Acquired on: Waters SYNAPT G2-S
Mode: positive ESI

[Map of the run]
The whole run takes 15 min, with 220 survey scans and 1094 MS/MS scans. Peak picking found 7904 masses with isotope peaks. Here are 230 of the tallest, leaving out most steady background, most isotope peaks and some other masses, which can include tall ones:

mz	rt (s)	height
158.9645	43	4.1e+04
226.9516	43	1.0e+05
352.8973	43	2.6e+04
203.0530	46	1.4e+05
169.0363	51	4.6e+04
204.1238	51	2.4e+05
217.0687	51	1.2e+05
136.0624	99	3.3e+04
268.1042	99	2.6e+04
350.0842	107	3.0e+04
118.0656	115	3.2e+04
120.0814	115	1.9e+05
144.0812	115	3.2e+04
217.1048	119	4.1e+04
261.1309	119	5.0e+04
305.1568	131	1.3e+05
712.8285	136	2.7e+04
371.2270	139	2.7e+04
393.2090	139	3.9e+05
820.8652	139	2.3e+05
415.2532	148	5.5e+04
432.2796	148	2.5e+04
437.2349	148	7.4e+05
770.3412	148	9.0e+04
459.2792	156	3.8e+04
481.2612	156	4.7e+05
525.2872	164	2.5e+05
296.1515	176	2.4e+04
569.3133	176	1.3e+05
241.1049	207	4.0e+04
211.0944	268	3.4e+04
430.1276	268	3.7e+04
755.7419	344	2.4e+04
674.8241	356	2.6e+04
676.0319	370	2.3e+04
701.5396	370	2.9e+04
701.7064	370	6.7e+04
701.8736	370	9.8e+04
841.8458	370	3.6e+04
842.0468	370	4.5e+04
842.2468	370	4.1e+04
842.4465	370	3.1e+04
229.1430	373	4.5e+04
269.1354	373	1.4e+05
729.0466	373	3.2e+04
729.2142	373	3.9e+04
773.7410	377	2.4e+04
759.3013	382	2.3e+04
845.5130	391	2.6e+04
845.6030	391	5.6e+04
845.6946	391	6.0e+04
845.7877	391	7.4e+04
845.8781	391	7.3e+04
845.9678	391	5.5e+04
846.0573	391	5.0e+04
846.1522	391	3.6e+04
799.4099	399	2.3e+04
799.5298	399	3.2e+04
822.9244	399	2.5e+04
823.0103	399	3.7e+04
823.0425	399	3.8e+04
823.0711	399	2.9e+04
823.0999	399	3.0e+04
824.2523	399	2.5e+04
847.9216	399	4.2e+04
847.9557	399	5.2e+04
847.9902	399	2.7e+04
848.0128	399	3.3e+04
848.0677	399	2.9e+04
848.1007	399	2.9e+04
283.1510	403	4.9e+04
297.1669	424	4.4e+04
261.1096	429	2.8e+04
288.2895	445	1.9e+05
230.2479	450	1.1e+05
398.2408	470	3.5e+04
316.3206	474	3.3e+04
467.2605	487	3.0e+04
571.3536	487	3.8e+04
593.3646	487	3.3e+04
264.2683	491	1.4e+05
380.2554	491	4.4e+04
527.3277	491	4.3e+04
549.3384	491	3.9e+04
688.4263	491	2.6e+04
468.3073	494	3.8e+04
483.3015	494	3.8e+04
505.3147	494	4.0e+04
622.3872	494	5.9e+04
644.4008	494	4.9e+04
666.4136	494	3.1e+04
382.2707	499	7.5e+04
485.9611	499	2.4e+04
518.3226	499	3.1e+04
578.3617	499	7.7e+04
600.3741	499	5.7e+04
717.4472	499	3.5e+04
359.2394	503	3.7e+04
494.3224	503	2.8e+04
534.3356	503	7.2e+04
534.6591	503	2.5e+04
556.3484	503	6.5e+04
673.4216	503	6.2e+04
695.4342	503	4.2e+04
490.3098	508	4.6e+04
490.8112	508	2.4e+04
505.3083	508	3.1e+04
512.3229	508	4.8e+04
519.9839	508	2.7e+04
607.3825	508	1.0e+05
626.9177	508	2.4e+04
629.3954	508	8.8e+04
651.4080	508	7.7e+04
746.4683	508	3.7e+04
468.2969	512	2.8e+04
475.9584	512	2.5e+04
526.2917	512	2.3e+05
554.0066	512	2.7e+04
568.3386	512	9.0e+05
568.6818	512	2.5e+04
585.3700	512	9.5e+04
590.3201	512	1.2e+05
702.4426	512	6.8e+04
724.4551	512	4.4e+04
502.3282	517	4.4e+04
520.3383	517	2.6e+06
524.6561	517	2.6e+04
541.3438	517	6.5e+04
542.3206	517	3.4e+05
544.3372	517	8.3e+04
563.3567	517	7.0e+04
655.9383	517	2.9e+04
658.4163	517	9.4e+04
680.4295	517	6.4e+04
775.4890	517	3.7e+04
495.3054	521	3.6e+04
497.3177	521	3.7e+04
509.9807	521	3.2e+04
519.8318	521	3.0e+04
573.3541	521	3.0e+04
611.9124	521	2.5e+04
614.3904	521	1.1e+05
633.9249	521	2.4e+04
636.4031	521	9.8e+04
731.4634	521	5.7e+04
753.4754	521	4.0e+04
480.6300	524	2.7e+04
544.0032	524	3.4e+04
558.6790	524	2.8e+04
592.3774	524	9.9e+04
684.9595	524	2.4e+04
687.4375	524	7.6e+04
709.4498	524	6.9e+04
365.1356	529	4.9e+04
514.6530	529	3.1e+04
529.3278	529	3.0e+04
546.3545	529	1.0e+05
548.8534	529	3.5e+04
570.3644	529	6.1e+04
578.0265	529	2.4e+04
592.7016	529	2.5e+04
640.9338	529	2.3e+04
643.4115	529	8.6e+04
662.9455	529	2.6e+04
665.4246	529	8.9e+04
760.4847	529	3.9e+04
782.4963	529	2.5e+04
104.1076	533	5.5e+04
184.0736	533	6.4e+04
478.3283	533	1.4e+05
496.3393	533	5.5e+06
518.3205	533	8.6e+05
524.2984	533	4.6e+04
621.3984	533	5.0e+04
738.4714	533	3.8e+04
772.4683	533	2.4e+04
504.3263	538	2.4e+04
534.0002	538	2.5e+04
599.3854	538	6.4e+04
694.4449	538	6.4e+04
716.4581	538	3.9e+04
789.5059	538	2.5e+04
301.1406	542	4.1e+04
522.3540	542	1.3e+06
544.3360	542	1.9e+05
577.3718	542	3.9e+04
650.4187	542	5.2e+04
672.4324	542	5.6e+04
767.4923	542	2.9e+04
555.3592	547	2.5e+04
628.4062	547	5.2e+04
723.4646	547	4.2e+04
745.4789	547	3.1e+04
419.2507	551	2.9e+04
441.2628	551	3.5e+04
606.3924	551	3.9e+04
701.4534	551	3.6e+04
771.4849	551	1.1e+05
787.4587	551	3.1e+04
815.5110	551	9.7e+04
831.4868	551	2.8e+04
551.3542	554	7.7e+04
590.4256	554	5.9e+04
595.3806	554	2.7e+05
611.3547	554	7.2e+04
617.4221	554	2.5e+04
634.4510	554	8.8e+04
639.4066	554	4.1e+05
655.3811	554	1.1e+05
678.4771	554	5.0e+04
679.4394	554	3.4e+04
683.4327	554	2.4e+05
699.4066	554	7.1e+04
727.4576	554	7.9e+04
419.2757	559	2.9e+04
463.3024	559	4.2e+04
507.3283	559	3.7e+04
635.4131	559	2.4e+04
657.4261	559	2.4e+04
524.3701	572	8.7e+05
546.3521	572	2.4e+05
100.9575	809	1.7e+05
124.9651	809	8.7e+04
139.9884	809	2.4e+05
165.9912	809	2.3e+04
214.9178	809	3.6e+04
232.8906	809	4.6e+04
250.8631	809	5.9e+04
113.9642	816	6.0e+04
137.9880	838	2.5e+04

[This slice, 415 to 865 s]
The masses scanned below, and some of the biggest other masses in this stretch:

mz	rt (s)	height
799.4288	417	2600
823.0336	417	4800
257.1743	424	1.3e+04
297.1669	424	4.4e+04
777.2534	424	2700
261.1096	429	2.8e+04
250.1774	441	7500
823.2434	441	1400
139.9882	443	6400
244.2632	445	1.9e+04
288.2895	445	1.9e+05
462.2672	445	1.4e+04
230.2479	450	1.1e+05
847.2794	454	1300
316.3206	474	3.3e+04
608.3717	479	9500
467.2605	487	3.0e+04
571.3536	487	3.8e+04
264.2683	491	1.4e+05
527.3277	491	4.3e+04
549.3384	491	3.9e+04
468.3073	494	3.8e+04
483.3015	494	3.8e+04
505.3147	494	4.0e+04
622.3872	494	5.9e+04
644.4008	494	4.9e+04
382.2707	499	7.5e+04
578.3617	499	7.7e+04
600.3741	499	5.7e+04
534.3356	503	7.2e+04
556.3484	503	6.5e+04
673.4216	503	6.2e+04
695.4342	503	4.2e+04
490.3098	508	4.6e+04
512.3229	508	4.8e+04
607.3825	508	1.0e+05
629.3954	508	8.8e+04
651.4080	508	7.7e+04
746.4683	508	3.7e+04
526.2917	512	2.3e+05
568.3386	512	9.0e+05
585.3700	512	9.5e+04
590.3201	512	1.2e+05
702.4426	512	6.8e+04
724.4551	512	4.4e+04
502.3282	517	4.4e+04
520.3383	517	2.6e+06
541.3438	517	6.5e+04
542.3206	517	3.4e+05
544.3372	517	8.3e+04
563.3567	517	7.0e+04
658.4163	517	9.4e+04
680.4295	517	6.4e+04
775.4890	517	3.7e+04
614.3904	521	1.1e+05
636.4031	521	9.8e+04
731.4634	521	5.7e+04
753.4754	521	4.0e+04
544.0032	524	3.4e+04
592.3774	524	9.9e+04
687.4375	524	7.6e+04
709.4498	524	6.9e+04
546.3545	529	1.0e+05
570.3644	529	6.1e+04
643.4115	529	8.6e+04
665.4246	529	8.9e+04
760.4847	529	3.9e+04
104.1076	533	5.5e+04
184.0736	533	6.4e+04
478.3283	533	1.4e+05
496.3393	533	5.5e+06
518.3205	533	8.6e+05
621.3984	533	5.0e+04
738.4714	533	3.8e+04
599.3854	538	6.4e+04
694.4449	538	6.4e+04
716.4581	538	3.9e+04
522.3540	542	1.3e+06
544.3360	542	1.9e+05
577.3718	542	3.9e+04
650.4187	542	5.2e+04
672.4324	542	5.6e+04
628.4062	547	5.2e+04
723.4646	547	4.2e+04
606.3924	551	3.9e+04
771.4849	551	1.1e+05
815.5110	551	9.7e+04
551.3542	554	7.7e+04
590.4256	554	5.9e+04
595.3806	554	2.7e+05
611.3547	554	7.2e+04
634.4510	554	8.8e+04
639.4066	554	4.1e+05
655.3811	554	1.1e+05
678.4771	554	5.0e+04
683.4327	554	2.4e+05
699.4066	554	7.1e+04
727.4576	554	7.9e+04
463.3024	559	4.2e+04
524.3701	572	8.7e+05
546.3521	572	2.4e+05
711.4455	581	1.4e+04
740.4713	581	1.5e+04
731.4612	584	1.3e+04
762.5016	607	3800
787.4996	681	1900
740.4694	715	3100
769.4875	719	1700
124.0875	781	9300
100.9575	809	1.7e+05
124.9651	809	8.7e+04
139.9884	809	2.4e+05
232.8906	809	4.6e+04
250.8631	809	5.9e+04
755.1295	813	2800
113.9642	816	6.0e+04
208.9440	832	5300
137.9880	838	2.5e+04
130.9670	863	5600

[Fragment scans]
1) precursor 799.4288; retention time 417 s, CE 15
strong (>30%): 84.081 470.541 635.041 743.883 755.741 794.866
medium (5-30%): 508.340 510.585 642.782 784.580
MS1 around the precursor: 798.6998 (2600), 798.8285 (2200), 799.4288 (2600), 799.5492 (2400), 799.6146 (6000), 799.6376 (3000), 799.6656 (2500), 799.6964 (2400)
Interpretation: Unassigned. The spectrum may be mixed.

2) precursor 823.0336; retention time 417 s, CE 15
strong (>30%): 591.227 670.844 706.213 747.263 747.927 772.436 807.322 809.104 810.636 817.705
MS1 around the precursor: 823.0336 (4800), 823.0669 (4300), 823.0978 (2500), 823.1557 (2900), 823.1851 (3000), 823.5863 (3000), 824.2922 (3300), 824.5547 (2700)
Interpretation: Not annotated. The spectrum may be mixed.

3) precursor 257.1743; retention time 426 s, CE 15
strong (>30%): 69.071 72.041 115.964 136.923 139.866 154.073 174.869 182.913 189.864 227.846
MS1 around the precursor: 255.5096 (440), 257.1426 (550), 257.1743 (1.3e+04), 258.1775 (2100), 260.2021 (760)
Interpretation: The ion is C14H25O4+. A better scan would help confirm this. Some main peaks are unassigned, so the spectrum may be mixed.

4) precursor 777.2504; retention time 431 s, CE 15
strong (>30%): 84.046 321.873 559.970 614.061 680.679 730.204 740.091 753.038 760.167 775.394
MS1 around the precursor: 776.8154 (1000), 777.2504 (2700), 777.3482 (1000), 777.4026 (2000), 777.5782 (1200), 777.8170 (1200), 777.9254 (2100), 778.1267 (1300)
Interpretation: No confident match or formula. The spectrum may be mixed.

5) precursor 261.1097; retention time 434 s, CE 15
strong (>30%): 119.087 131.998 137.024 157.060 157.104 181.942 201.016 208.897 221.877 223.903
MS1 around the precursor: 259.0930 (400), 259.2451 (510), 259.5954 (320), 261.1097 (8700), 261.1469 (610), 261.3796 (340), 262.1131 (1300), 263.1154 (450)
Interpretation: Unknown.

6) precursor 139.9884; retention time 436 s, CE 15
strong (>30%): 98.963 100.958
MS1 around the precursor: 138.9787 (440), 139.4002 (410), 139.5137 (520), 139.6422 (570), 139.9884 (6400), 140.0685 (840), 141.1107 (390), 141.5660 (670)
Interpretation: Likely inorganic or metal-containing ion. A better scan would help confirm this. (p = 0.78) The spectrum may be mixed.

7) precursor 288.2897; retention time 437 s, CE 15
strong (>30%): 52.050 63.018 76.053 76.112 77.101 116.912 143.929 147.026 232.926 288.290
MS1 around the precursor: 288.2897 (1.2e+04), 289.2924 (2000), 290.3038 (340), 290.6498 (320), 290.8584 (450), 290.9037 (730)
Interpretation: Unassigned.

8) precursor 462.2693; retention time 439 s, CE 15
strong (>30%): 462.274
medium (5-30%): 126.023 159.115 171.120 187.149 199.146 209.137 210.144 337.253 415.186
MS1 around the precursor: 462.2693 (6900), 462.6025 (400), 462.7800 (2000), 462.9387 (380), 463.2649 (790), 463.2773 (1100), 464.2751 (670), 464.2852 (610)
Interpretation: No confident match or formula.

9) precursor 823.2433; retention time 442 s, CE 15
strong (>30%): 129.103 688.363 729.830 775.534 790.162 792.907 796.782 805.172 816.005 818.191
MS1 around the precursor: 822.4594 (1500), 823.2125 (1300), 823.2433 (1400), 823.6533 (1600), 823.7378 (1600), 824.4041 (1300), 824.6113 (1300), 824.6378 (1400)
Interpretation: Unknown. The spectrum may be mixed.

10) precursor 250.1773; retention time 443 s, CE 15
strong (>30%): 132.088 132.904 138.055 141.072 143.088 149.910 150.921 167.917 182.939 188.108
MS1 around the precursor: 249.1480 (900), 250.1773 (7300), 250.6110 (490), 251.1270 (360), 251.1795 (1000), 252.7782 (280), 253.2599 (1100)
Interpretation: Unassigned.

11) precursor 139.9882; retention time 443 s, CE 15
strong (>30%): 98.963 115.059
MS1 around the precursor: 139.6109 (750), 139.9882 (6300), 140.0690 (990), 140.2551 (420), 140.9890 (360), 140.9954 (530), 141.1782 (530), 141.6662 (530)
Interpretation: Likely inorganic or metal-containing ion. A better scan would help confirm this. (p = 0.77) The spectrum may be mixed.

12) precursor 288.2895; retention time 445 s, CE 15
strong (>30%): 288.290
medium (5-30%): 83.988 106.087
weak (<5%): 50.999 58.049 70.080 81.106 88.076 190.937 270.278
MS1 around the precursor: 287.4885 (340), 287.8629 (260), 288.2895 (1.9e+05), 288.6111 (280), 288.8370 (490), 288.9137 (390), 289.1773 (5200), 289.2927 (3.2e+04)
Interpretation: Ion formula probably C17H38NO2+.

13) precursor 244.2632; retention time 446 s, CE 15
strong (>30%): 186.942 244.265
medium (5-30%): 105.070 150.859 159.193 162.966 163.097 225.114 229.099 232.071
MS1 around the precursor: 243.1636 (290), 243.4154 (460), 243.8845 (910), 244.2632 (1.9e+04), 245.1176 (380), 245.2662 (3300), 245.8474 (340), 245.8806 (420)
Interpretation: Ion formula probably C15H34NO+. A better scan would help confirm this. Some main peaks are unassigned, so the spectrum may be mixed.

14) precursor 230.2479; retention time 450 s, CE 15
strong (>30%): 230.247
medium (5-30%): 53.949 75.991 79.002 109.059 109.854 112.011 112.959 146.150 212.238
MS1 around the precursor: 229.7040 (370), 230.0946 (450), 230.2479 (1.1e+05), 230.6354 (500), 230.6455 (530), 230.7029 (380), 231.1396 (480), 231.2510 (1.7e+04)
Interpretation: Ion formula probably C14H32NO+. A better scan would help confirm this. Some main peaks are unassigned, so the spectrum may be mixed.

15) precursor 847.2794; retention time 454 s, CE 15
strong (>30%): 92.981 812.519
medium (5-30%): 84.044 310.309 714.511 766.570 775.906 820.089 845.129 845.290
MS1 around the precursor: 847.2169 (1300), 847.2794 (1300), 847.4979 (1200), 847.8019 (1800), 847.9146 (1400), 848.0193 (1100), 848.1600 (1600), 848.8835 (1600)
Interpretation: Unassigned. The spectrum may be mixed.

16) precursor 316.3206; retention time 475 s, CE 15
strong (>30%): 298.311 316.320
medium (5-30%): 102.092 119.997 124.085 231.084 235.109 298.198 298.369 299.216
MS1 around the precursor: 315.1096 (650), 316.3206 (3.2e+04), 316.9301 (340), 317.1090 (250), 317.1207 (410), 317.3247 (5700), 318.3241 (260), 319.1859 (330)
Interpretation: Ion formula probably C19H42NO2+.

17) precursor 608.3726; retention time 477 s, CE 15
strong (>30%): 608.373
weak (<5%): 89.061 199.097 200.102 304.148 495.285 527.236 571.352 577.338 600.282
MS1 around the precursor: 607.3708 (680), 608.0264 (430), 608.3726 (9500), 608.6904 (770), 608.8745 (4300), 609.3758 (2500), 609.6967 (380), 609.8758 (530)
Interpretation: Likely multiply charged ion. Another ion of the same compound would help confirm this. (p = 0.90)

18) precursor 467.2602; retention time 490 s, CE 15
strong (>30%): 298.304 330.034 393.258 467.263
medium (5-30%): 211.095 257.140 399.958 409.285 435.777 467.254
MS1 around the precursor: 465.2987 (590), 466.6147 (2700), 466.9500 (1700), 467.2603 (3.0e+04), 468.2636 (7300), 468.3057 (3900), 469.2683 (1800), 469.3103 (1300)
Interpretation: Unknown.

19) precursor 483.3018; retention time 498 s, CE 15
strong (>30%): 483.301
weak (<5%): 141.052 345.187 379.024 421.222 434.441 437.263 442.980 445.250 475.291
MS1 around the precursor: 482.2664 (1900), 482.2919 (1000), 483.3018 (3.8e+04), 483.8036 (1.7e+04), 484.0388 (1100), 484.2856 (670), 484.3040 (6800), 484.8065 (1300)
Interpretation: Precursor loses C2H6O to 437.263.

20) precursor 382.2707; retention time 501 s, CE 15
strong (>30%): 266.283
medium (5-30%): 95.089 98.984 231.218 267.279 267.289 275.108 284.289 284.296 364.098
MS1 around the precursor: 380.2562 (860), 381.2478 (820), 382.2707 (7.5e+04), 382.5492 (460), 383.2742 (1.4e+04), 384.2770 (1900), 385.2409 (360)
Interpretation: The ion is C18H41NO5P+.

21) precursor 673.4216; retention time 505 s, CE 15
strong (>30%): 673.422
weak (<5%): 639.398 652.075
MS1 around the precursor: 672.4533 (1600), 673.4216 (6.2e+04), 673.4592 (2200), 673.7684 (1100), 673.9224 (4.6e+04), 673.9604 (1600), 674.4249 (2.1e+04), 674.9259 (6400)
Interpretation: Likely multiply charged ion. Another ion of the same compound would help confirm this. (p = 0.90)

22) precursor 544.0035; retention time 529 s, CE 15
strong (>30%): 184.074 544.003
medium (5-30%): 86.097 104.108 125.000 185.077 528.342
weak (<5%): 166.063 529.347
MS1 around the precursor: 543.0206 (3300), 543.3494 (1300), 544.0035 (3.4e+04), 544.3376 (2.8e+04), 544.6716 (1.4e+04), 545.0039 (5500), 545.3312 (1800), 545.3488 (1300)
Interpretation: Unknown. The spectrum may be mixed.

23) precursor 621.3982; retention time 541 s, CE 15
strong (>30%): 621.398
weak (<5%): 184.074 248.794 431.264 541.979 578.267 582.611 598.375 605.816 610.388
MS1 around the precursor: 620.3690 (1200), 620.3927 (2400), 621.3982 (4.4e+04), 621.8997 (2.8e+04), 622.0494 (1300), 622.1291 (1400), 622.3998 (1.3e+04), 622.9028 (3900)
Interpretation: Likely multiply charged ion. Another ion of the same compound would help confirm this. (p = 0.90) The spectrum may be mixed.

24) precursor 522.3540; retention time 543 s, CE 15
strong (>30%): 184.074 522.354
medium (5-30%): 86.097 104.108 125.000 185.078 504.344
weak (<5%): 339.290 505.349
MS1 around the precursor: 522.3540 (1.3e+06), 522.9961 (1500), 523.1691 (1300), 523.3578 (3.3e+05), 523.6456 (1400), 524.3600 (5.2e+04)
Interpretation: Lipid: LPC 18:1 (C26H52NO7P, [M+H]+). The chain is known only by its carbons and double bonds.
Peak formulas, by exact mass: 522.354 C26H53NO7P+ precursor; 504.344 C26H51NO6P+ (loss of H2O); 184.074 C5H15NO4P+; 125.000 C2H6O4P+; 104.108 C5H14NO+; 86.097 C5H12N+

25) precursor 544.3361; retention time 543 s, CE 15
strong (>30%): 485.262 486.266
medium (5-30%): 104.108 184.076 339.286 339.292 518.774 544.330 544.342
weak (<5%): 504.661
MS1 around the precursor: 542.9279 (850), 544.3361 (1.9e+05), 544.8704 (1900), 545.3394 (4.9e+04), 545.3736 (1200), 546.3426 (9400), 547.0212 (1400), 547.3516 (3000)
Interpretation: Comes out with scan 24, and together they fit one molecule, C26H52NO7P, as [M+H]+ there and [M+Na]+ here. That would make the ion C26H52NNaO7P+.
Peak formulas, by exact mass: 544.342 C26H52NNaO7P+ precursor; 485.262 C23H43NaO7P+ (loss of C3H9N); 339.292 C21H39O3+; 339.286 C19H40NaO3+; 184.076 C12H10NO+; 104.108 C5H14NO+

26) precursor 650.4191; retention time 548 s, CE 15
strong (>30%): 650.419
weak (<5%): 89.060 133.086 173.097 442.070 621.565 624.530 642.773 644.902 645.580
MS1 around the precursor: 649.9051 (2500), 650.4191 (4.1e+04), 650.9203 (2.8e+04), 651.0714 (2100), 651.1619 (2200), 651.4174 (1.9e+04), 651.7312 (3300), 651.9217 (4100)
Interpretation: Likely multiply charged ion. Another ion of the same compound would help confirm this. (p = 0.90) The spectrum may be mixed.

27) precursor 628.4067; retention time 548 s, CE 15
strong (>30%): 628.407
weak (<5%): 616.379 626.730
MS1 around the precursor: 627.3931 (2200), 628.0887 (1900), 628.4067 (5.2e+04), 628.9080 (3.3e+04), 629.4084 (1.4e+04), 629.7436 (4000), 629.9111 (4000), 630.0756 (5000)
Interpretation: Likely multiply charged ion. Another ion of the same compound would help confirm this. (p = 0.90) The spectrum may be mixed.

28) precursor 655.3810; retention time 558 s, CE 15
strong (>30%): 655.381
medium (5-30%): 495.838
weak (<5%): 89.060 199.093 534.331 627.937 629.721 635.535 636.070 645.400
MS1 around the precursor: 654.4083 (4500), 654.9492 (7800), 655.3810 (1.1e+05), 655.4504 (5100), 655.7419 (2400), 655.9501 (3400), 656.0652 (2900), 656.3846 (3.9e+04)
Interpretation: The ion is C33H60KO10+. Another ion of the same compound would help confirm this.

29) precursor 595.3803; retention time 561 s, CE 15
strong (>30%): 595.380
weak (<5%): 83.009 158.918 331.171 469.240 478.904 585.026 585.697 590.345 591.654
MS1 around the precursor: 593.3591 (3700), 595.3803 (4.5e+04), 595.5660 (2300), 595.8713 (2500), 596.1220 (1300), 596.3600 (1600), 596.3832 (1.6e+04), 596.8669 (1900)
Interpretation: Ion formula probably C31H56NaO9+. A better scan would help confirm this.

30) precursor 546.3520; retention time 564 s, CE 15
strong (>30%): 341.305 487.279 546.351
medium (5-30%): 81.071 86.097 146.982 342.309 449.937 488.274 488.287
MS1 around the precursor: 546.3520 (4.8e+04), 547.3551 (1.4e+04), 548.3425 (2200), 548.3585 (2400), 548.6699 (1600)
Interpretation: A weak lead: LPC 18:0 or its isomer PC O-18:0, C26H54NO7P, [M+Na]+. (p = 0.58).
Peak formulas, by exact mass: 546.351 C26H54NNaO7P+ precursor; 488.274 C22H44NNaO7P+ (loss of C4H10); 487.279 C23H45NaO7P+ (loss of C3H9N); 341.305 C21H41O3+; 146.982 C2H5NaO4P+; 86.097 C5H12N+; 81.071 C6H9+

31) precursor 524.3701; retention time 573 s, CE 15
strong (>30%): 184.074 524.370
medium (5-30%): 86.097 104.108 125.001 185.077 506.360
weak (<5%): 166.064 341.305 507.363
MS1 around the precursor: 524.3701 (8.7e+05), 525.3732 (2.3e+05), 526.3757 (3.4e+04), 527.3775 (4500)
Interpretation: Elutes with scan 30, and the two masses fit one molecule, C26H54NO7P, as [M+Na]+ there and [M+H]+ here. LPC 18:0, C26H54NO7P, [M+H]+; lysophosphatidylcholine by its class-specific fragments.
Peak formulas, by exact mass: 524.370 C26H55NO7P+ precursor; 506.360 C26H53NO6P+ (loss of H2O); 184.074 C5H15NO4P+; 125.001 C2H6O4P+; 104.108 C5H14NO+; 86.097 C5H12N+

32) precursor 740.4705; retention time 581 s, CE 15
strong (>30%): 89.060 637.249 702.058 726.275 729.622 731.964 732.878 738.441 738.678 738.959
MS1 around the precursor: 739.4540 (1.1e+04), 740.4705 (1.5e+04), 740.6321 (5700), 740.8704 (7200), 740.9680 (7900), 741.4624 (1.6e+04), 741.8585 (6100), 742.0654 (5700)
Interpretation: Likely multiply charged ion. Another ion of the same compound would help confirm this. (p = 0.90) The spectrum may be mixed.

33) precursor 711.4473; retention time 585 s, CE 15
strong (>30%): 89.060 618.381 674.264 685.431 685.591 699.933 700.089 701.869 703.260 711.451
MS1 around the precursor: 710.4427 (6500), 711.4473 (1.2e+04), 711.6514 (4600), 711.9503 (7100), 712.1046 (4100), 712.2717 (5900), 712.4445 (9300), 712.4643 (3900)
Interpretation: Likely multiply charged ion. Another ion of the same compound would help confirm this. (p = 0.90) The spectrum may be mixed.

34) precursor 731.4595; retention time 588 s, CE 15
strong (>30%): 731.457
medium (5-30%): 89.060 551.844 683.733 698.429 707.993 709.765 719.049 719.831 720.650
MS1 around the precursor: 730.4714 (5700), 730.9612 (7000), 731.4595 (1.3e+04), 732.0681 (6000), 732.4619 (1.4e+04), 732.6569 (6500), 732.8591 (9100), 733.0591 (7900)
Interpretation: Likely multiply charged ion. Another ion of the same compound would help confirm this. (p = 0.90) The spectrum may be mixed.

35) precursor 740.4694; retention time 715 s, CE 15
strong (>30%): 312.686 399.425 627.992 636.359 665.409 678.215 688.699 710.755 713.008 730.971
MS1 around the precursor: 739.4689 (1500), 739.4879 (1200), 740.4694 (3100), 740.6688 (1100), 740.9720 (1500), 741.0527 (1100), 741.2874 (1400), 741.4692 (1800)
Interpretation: Likely multiply charged ion. Another ion of the same compound would help confirm this. (p = 0.90) The spectrum may be mixed.

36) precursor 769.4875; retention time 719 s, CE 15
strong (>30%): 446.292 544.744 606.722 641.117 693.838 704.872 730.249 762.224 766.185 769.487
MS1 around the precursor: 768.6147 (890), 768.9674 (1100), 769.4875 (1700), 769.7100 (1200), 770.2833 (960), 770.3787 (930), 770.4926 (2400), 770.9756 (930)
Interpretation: Not annotated. The spectrum may be mixed.

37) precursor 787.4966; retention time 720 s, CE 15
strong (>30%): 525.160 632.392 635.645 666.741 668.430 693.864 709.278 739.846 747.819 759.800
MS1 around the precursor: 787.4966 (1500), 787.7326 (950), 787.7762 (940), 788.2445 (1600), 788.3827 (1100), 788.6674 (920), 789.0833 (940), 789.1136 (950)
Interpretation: Ion formula probably C44H72N2O8P+. Another ion of the same compound would help confirm this. The spectrum may be mixed.

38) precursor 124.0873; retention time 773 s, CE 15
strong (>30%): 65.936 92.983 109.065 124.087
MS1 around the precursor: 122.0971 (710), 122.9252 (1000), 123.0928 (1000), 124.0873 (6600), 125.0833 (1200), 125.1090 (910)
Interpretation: The ion is C6H10N3+. A better scan would help confirm this.

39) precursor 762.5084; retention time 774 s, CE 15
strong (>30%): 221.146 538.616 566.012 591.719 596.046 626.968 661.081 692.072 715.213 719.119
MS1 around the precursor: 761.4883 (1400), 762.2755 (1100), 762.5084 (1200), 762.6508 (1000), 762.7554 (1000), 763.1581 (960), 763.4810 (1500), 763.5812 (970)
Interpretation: Not annotated. The spectrum may be mixed.

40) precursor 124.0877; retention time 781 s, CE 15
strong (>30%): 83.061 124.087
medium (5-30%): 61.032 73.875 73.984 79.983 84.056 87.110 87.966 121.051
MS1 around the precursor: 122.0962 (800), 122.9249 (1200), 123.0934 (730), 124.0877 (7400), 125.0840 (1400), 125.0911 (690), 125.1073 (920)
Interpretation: Unknown.

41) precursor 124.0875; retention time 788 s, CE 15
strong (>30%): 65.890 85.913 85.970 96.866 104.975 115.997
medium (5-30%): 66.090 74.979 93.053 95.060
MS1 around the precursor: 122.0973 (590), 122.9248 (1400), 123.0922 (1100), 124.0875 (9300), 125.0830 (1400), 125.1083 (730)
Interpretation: Ion formula probably C6H10N3+. A better scan would help confirm this. Some main peaks are unassigned, so the spectrum may be mixed.

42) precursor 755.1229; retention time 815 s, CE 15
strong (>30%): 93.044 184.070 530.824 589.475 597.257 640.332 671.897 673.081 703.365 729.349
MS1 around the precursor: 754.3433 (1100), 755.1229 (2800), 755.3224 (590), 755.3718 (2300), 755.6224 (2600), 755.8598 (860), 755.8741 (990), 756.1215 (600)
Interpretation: No annotation. The spectrum may be mixed.

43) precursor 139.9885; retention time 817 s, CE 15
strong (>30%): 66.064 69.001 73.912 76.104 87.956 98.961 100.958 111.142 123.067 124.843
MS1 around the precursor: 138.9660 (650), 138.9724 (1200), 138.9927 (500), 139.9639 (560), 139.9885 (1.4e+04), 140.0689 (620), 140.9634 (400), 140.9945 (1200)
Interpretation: Likely inorganic or metal-containing ion. A better scan would help confirm this. (p = 0.76)

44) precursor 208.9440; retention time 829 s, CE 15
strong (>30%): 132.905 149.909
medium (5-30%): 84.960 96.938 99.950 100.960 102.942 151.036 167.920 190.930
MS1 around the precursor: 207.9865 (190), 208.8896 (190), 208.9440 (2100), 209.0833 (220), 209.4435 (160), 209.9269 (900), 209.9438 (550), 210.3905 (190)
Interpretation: Likely inorganic or metal-containing ion. A better scan would help confirm this. (p = 0.78) The spectrum may be mixed.

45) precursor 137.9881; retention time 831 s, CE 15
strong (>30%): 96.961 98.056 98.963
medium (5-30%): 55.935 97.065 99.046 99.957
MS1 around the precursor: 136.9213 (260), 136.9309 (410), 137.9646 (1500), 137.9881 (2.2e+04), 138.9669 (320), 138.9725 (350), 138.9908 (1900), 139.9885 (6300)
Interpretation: Likely inorganic or metal-containing ion. A better scan would help confirm this. (p = 0.78)

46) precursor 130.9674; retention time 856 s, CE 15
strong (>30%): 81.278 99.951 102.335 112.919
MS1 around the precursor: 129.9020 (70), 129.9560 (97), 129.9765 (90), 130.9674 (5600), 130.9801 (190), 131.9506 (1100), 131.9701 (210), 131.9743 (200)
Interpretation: Likely inorganic or metal-containing ion. A better scan would help confirm this. (p = 0.58)

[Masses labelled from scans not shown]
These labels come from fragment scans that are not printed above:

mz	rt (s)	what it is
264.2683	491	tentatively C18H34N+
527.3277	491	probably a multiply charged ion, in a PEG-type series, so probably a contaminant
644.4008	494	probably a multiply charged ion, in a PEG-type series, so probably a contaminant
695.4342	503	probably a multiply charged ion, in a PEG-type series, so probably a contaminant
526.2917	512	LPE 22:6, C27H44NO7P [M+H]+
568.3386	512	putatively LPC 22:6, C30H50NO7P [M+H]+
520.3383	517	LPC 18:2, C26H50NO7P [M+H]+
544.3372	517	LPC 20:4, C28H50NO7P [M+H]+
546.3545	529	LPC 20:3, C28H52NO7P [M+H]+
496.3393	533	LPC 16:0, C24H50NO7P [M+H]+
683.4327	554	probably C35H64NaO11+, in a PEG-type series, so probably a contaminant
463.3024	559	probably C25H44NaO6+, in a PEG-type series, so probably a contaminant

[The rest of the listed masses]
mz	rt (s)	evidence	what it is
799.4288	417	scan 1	unknown
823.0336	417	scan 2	unknown
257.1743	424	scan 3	probably C14H25O4+ (the spectrum may be mixed)
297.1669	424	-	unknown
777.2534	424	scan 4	unknown
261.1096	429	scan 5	unknown
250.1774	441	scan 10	unknown
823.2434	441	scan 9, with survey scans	probably an isotope peak of 822.2667
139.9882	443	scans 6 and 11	probably an inorganic or metal-containing ion
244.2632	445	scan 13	tentatively C15H34NO+ (the spectrum may be mixed)
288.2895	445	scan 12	tentatively C17H38NO2+
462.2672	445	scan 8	unknown
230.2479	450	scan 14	tentatively C14H32NO+ (the spectrum may be mixed)
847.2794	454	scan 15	unknown
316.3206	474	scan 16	tentatively C19H42NO2+
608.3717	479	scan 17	probably a multiply charged ion
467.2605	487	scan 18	unknown
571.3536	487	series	likely an ethoxylated polymer, in a series 44.026 Da apart in neutral mass
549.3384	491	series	likely an ethoxylated polymer, in a series 44.026 Da apart in neutral mass
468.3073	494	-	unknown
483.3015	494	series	likely an ethoxylated polymer, in a series 44.026 Da apart in neutral mass
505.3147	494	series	likely an ethoxylated polymer, in a series 44.026 Da apart in neutral mass
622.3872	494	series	likely an ethoxylated polymer, in a series 44.026 Da apart in neutral mass
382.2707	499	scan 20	probably C18H41NO5P+
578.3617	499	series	likely an ethoxylated polymer, in a series 44.026 Da apart in neutral mass
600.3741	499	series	likely an ethoxylated polymer, in a series 44.026 Da apart in neutral mass
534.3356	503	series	likely an ethoxylated polymer, in a series 44.026 Da apart in neutral mass
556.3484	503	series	likely an ethoxylated polymer, in a series 44.026 Da apart in neutral mass
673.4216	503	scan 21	probably a multiply charged ion, in a PEG-type series, so probably a contaminant
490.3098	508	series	likely an ethoxylated polymer, in a series 44.026 Da apart in neutral mass
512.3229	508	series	likely an ethoxylated polymer, in a series 44.026 Da apart in neutral mass
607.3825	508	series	likely an ethoxylated polymer, in a series 44.026 Da apart in neutral mass
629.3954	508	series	likely an ethoxylated polymer, in a series 44.026 Da apart in neutral mass
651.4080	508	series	likely an ethoxylated polymer, in a series 44.026 Da apart in neutral mass
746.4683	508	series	likely an ethoxylated polymer, in a series 44.026 Da apart in neutral mass
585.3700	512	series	likely an ethoxylated polymer, in a series 44.026 Da apart in neutral mass
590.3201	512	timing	probably [M+Na]+ of the molecule that gives 568.3386 (putatively LPC 22:6)
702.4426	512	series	likely an ethoxylated polymer, in a series 44.026 Da apart in neutral mass
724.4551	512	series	likely an ethoxylated polymer, in a series 44.026 Da apart in neutral mass
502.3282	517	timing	probably [M+H-H2O]+ of the molecule that gives 520.3383 (LPC 18:2)
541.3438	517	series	likely an ethoxylated polymer, in a series 44.026 Da apart in neutral mass
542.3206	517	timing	probably [M+Na]+ of the molecule that gives 520.3383 (LPC 18:2)
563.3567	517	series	likely an ethoxylated polymer, in a series 44.026 Da apart in neutral mass
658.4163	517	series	likely an ethoxylated polymer, in a series 44.026 Da apart in neutral mass
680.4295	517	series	likely an ethoxylated polymer, in a series 44.026 Da apart in neutral mass
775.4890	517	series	likely an ethoxylated polymer, in a series 44.026 Da apart in neutral mass
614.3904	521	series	likely an ethoxylated polymer, in a series 44.026 Da apart in neutral mass
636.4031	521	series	likely an ethoxylated polymer, in a series 44.026 Da apart in neutral mass
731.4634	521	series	likely an ethoxylated polymer, in a series 44.026 Da apart in neutral mass
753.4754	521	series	likely an ethoxylated polymer, in a series 44.026 Da apart in neutral mass
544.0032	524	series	likely an ethoxylated polymer, in a series 44.026 Da apart in neutral mass
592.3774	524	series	likely an ethoxylated polymer, in a series 44.026 Da apart in neutral mass
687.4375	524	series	likely an ethoxylated polymer, in a series 44.026 Da apart in neutral mass
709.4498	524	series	likely an ethoxylated polymer, in a series 44.026 Da apart in neutral mass
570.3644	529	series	likely an ethoxylated polymer, in a series 44.026 Da apart in neutral mass
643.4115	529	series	likely an ethoxylated polymer, in a series 44.026 Da apart in neutral mass
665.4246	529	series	likely an ethoxylated polymer, in a series 44.026 Da apart in neutral mass
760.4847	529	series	likely an ethoxylated polymer, in a series 44.026 Da apart in neutral mass
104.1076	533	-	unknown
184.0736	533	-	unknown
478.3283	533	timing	probably [M+H-H2O]+ of the molecule that gives 496.3393 (LPC 16:0)
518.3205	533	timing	probably [M+Na]+ of the molecule that gives 496.3393 (LPC 16:0)
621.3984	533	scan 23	probably a multiply charged ion, in a PEG-type series, so probably a contaminant
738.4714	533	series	likely an ethoxylated polymer, in a series 44.026 Da apart in neutral mass
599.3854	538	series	likely an ethoxylated polymer, in a series 44.026 Da apart in neutral mass
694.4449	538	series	likely an ethoxylated polymer, in a series 44.026 Da apart in neutral mass
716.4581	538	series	likely an ethoxylated polymer, in a series 44.026 Da apart in neutral mass
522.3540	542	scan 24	LPC 18:1, C26H52NO7P [M+H]+
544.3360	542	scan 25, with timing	probably [M+Na]+ of the molecule that gives 522.3540 (LPC 18:1)
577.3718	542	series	likely an ethoxylated polymer, in a series 44.026 Da apart in neutral mass
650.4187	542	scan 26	probably a multiply charged ion, in a PEG-type series, so probably a contaminant
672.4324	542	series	likely an ethoxylated polymer, in a series 44.026 Da apart in neutral mass
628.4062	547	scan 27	probably a multiply charged ion, in a PEG-type series, so probably a contaminant
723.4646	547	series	likely an ethoxylated polymer, in a series 44.026 Da apart in neutral mass
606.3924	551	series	likely an ethoxylated polymer, in a series 44.026 Da apart in neutral mass
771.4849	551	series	likely an ethoxylated polymer, in a series 44.026 Da apart in neutral mass
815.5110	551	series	likely an ethoxylated polymer, in a series 44.026 Da apart in neutral mass
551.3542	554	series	likely an ethoxylated polymer, in a series 44.026 Da apart in neutral mass
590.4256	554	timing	probably [M+NH4]+ of the molecule that gives 595.3806 (tentatively C31H56O9), in a PEG-type series, so probably a contaminant
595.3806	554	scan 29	tentatively C31H56NaO9+, which with 590.4256 and 611.3547 fits [M+Na]+ of C31H56O9, in a PEG-type series, so probably a contaminant
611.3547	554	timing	probably [M+K]+ of the molecule that gives 595.3806 (tentatively C31H56O9), in a PEG-type series, so probably a contaminant
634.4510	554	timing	probably [M+NH4]+ of the molecule that gives 655.3811 (C33H60O10), in a PEG-type series, so probably a contaminant
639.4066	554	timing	probably [M+Na]+ of the molecule that gives 655.3811 (C33H60O10), in a PEG-type series, so probably a contaminant
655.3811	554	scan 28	probably C33H60KO10+, which with 639.4066 and 634.4510 fits [M+K]+ of C33H60O10, in a PEG-type series, so probably a contaminant
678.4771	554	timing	probably [M+NH4]+ of the molecule that gives 683.4327 (C35H64O11), in a PEG-type series, so probably a contaminant
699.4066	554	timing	probably [M+K]+ of the molecule that gives 683.4327 (C35H64O11), in a PEG-type series, so probably a contaminant
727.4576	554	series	likely an ethoxylated polymer, in a series 44.026 Da apart in neutral mass
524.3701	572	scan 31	LPC 18:0, C26H54NO7P [M+H]+
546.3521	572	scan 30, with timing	probably [M+Na]+ of the molecule that gives 524.3701 (LPC 18:0)
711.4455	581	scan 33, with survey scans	probably an isotope peak of 711.1164
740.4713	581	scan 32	probably a multiply charged ion
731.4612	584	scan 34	probably a multiply charged ion
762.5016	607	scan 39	unknown
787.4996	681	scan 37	tentatively C44H72N2O8P+ (the spectrum may be mixed)
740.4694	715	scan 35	probably a multiply charged ion
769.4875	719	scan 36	unknown
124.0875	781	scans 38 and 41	probably C6H10N3+
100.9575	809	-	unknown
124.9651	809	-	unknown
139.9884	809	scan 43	probably an inorganic or metal-containing ion
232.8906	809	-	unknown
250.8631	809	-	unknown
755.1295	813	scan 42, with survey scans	probably an isotope peak of 754.8064
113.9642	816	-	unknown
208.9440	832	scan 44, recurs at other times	probably an inorganic or metal-containing ion (perhaps background, or a peak's tail)
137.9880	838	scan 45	probably an inorganic or metal-containing ion
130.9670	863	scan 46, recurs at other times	probably an inorganic or metal-containing ion (perhaps background, or a peak's tail)

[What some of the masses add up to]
- At 512 s, 2 masses probably come from one molecule, putatively LPC 22:6 (C30H50NO7P): 568.3386 [M+H]+ and 590.3201 [M+Na]+.
- At 517 s, 3 masses probably come from one molecule, LPC 18:2 (C26H50NO7P): 520.3383 [M+H]+, 542.3206 [M+Na]+ and 502.3282 [M+H-H2O]+.
- At 533 s, 3 masses probably come from one molecule, LPC 16:0 (C24H50NO7P): 496.3393 [M+H]+, 518.3205 [M+Na]+ and 478.3283 [M+H-H2O]+.
- At 542 s, 2 masses probably come from one molecule, LPC 18:1 (C26H52NO7P): 522.3540 [M+H]+ and 544.3360 [M+Na]+.
- At 554 s, 3 masses probably come from one molecule, C31H56O9, in a PEG-type series, so probably a contaminant: 595.3806 [M+Na]+, 590.4256 [M+NH4]+ and 611.3547 [M+K]+.
- At 554 s, 3 masses probably come from one molecule, C33H60O10, in a PEG-type series, so probably a contaminant: 655.3811 [M+K]+, 639.4066 [M+Na]+ and 634.4510 [M+NH4]+.
- At 554 s, 3 masses probably come from one molecule, C35H64O11, in a PEG-type series, so probably a contaminant: 683.4327 [M+Na]+, 678.4771 [M+NH4]+ and 699.4066 [M+K]+.
- At 572 s, 2 masses probably come from one molecule, LPC 18:0 (C26H54NO7P): 524.3701 [M+H]+ and 546.3521 [M+Na]+.